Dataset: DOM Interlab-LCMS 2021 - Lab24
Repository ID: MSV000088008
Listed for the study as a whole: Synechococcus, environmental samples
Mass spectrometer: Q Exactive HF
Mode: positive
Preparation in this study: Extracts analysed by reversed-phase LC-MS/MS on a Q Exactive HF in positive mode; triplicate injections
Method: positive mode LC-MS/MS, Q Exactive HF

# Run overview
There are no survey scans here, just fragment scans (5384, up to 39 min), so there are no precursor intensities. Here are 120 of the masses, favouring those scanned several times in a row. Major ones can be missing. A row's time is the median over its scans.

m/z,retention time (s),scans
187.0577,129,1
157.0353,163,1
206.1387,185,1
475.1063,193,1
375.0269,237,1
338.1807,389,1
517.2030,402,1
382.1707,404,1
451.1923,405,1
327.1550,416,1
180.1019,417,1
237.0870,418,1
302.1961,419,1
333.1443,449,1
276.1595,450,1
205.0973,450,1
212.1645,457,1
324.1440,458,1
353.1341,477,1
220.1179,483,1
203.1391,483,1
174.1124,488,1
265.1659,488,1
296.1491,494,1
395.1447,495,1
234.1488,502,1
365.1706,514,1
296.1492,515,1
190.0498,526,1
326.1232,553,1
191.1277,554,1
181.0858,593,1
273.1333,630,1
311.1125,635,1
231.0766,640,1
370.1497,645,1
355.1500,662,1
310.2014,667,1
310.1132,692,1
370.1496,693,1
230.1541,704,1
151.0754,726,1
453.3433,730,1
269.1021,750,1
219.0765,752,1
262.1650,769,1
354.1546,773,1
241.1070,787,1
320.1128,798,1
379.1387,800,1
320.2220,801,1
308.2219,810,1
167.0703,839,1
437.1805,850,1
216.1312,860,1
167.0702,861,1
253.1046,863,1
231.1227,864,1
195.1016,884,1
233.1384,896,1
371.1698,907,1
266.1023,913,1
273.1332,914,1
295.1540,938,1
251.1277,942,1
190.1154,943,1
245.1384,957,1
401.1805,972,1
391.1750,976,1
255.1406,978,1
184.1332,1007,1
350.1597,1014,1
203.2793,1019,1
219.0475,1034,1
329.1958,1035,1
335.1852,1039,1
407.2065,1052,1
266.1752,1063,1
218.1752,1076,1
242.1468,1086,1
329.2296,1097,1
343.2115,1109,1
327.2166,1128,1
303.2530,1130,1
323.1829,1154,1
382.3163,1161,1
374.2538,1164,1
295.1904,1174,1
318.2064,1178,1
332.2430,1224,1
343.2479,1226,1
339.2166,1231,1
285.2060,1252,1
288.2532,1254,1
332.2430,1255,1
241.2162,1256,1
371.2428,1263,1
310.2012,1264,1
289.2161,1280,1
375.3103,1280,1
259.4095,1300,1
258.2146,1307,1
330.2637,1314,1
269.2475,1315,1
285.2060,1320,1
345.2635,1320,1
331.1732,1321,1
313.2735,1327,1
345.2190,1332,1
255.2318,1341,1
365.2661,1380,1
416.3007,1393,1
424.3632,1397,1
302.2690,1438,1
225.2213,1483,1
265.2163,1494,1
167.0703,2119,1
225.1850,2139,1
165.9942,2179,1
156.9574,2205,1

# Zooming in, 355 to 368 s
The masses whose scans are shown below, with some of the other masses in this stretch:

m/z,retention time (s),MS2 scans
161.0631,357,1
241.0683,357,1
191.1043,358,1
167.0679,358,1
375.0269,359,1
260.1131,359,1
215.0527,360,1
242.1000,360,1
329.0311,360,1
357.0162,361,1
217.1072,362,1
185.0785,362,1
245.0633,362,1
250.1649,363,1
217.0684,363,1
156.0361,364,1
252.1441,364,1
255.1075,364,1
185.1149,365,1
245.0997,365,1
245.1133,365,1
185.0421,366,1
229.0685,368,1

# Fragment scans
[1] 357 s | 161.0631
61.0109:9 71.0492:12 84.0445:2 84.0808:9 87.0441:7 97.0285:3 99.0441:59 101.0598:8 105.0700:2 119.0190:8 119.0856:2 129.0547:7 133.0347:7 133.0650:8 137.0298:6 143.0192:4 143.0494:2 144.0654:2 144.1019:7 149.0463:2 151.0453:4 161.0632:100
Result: Fragments with one fitting formula: 101.0598 C5H9O2+, 99.0441 C5H7O2+, 87.0441 C4H7O2+, 84.0808 C5H10N+, 71.0492 C4H7O+. Possible markers: 84.0808 (lysine or pipecolate immonium).

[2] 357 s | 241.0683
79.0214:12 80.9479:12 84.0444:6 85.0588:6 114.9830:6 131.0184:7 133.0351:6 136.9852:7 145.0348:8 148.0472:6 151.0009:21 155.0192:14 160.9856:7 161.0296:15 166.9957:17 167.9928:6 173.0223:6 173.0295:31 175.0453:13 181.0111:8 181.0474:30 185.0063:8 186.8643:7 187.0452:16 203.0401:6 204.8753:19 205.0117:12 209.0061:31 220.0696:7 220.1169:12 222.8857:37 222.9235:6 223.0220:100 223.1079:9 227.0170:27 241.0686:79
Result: The ion is C9H14NaO6+.

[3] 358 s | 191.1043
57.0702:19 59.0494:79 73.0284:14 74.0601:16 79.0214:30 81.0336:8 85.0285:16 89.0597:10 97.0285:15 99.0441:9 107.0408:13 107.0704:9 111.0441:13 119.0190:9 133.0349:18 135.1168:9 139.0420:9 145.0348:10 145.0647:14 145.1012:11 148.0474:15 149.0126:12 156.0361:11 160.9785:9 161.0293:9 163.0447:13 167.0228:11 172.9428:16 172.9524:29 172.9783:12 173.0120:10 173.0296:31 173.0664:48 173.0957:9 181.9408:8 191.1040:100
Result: Tentative composition C10H16NaO2+. This scan alone may not settle the call.

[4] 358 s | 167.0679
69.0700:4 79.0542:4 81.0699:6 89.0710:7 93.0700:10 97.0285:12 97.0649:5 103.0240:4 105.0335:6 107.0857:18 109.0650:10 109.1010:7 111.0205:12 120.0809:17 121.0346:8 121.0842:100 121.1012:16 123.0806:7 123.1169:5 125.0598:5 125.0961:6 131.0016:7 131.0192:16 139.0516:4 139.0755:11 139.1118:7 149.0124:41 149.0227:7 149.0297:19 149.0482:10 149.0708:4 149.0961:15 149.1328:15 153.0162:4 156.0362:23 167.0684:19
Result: Fragments with one fitting formula: 97.0285 C5H5O2+, 89.0710 C3H9N2O+, 81.0699 C6H9+.

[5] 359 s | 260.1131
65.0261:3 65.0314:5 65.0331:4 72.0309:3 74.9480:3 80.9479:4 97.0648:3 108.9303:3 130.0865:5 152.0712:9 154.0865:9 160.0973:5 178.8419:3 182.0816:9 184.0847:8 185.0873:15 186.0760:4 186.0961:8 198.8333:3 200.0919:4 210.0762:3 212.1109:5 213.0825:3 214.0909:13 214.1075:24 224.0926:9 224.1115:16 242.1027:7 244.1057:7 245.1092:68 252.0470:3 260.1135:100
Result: Losses from the precursor: H2O to 242.1027, 2 H2O to 224.0926, CH2O2 to 214.1075. Fragments with one fitting formula: 160.0973 C7H14NO3+, 154.0865 C8H12NO2+, 152.0712 C8H10NO2+, 130.0865 C6H12NO2+, 97.0648 C6H9O+.

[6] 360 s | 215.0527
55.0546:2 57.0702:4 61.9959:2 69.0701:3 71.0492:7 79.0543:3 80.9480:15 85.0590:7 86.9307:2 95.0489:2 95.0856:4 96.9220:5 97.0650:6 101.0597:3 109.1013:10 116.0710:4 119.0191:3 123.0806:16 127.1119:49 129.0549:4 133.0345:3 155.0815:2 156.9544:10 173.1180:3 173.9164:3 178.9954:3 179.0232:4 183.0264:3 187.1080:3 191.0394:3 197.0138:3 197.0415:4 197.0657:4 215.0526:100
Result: Tentative composition C7H12NaO6+.

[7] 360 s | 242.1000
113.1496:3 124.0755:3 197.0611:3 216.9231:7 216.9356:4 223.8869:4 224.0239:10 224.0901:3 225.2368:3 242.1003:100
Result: The ion is C9H17NNaO5+. Another ion of the same compound would help confirm this.

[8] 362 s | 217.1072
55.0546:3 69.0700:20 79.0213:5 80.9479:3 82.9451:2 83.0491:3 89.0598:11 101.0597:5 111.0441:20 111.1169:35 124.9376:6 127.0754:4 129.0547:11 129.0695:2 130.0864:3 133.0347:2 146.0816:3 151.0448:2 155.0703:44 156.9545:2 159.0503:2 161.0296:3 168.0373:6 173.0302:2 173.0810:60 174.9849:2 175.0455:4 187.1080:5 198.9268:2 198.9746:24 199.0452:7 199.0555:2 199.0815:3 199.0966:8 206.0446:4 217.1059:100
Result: C10H17O5+; most likely C10H16O5 as [M+H]+. No structure assigned.
Peak assignments: 55.0546 C4H7+; 69.0700 C5H9+; 83.0491 C5H7O+; 89.0598 C4H9O2+; 101.0597 C5H9O2+; 111.0441 C6H7O2+; 111.1169 C8H15+; 127.0754 C7H11O2+; 129.0547 C6H9O3+; 155.0703 C8H11O3+; 173.0810 C8H13O4+; 199.0966 C10H15O4+; 217.1059 C10H17O5+ (precursor)
Ranked candidates: Lactone G (AA-DEG), O=C1CCCCC(=O)OCCOCCO1 as [M+H]+, p=0.48; bis(2-hydroxyethyl) hexanedioate, O=C(CCCCC(=O)OCCO)OCCO as [M+H-H2O]+, p=0.08; other, p=0.44

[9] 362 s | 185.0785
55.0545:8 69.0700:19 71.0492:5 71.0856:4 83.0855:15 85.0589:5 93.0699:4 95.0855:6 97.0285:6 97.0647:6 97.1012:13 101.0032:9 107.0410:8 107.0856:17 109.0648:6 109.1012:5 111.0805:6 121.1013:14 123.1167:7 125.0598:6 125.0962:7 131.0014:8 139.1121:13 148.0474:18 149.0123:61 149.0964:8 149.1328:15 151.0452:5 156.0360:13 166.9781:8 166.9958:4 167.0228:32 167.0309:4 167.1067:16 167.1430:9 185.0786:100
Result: Tentative composition C7H14NaO4+.

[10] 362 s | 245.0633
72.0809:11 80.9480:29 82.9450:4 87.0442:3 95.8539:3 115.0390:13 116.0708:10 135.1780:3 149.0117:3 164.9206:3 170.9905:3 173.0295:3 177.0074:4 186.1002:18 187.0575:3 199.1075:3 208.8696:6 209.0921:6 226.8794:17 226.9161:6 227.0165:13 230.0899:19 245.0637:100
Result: Fragments with one fitting formula: 115.0390 C5H7O3+, 87.0442 C4H7O2+.

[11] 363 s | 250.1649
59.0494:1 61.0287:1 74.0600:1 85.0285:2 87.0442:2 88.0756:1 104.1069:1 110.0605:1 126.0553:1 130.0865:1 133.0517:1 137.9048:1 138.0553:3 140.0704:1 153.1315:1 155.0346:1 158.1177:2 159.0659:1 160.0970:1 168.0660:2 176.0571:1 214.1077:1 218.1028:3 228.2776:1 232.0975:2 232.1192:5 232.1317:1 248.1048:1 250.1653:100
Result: Tentative composition C11H24NO5+. This spectrum alone may not be enough to confirm it.

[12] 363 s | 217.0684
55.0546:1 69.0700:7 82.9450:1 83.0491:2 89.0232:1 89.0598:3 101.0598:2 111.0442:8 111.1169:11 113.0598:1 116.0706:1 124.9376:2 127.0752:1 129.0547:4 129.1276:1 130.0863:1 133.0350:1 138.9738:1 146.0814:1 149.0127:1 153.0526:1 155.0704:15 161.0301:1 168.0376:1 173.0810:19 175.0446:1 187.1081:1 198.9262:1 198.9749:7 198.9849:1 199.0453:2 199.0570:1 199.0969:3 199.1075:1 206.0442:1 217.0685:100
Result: Tentative composition C7H14NaO6+. This spectrum alone may not be enough to confirm it.

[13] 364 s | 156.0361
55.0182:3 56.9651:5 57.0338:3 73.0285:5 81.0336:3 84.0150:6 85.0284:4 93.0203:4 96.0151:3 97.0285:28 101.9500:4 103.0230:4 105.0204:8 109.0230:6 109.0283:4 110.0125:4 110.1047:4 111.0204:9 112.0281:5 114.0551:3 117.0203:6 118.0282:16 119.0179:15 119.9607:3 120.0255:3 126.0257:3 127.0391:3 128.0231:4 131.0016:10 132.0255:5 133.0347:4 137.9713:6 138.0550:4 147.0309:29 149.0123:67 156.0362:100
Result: Unassigned.

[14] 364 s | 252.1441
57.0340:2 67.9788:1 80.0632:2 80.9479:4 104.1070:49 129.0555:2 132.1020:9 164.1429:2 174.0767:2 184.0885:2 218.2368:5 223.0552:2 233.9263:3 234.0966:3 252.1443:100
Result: C10H22NO6+; most likely C10H22NO6 as [M]+. No structure assigned.
Peak assignments: 104.1070 C5H14NO+; 129.0555 C6H9O3+; 132.1020 C6H14NO2+; 252.1443 C10H22NO6+ (precursor)
Ranked candidates for C10H22NO6 [M]+: C[N+](C)(C)CCOC(=O)C(O)C(O)C(O)CO (in silico), p=0.20; other, p=0.80

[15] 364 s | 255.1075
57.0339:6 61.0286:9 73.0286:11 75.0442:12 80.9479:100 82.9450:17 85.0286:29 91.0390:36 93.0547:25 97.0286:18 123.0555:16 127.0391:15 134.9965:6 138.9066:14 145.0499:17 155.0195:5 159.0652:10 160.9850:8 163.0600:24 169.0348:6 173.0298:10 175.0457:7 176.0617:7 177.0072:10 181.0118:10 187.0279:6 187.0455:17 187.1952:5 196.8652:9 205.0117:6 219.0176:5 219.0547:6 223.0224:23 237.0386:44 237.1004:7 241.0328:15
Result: C9H19O8+; most likely C9H18O8 as [M+H]+. No structure assigned.

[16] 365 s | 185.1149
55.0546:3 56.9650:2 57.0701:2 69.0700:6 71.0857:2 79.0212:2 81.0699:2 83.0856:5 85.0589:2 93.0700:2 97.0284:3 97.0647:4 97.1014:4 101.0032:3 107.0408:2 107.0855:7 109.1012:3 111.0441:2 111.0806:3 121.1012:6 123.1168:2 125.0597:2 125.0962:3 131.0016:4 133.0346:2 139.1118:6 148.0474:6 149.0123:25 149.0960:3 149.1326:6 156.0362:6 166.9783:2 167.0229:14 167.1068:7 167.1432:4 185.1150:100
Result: The ion is C8H18NaO3+.

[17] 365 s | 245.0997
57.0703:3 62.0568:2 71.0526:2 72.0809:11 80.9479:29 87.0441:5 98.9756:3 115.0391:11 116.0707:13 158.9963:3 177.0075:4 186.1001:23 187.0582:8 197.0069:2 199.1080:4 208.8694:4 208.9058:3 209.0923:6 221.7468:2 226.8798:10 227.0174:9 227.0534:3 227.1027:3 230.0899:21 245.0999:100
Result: Fragments with one fitting formula: 116.0707 C5H10NO2+, 87.0441 C4H7O2+, 72.0809 C4H10N+, 57.0703 C4H9+.

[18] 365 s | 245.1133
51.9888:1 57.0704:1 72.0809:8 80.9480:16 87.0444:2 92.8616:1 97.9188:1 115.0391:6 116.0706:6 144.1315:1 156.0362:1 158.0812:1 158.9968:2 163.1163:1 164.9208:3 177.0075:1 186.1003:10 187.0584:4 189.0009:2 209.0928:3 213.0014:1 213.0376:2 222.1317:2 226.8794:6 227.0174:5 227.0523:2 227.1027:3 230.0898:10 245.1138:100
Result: The ion is C10H17N2O5+. Class: Carboxylic acids and derivatives.
Peak assignments: 57.0704 C4H9+; 72.0809 C4H10N+; 87.0444 C4H7O2+; 115.0391 C5H7O3+; 116.0706 C5H10NO2+; 158.0812 C7H12NO3+; 209.0928 C10H13N2O3+; 227.1027 C10H15N2O4+; 230.0898 C9H14N2O5+•; 245.1138 C10H17N2O5+ (precursor)

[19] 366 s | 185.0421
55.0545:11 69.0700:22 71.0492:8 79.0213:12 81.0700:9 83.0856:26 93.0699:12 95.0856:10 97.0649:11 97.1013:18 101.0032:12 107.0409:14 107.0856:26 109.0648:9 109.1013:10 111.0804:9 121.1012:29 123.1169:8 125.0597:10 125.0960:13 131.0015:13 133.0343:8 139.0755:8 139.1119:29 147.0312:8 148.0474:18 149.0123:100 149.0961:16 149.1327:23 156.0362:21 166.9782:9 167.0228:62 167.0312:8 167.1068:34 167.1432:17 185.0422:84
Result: Tentative composition C6H10NaO5+.

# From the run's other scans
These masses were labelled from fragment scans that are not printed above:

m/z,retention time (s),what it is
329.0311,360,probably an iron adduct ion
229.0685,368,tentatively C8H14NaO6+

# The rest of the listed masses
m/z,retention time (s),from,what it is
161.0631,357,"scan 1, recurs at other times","unlabelled (perhaps background, or a peak's tail)"
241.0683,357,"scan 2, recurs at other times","probably C9H14NaO6+ (perhaps background, or a peak's tail)"
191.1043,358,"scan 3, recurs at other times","tentatively C10H16NaO2+ (perhaps background, or a peak's tail)"
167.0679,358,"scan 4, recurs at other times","unlabelled (perhaps background, or a peak's tail)"
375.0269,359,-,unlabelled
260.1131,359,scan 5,unlabelled
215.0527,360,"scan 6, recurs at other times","tentatively C7H12NaO6+ (perhaps background, or a peak's tail)"
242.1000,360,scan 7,probably C9H17NNaO5+
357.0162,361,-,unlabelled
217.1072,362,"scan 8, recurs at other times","probably C10H16O5 [M+H]+ (perhaps background, or a peak's tail)"
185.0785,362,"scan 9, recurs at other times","tentatively C7H14NaO4+ (perhaps background, or a peak's tail)"
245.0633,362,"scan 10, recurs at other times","unlabelled (perhaps background, or a peak's tail)"
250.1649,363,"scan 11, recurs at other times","tentatively C11H24NO5+ (perhaps background, or a peak's tail)"
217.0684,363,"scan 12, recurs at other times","tentatively C7H14NaO6+ (perhaps background, or a peak's tail)"
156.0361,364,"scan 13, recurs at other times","unlabelled (perhaps background, or a peak's tail)"
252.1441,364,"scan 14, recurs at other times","probably C10H22NO6 [M]+ (perhaps background, or a peak's tail)"
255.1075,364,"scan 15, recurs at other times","probably C9H18O8 [M+H]+ (perhaps background, or a peak's tail)"
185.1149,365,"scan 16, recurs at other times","probably C8H18NaO3+ (perhaps background, or a peak's tail)"
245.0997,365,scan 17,unlabelled
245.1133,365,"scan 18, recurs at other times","C10H17N2O5+ (perhaps background, or a peak's tail)"
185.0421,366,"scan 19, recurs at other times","tentatively C6H10NaO5+ (perhaps background, or a peak's tail)"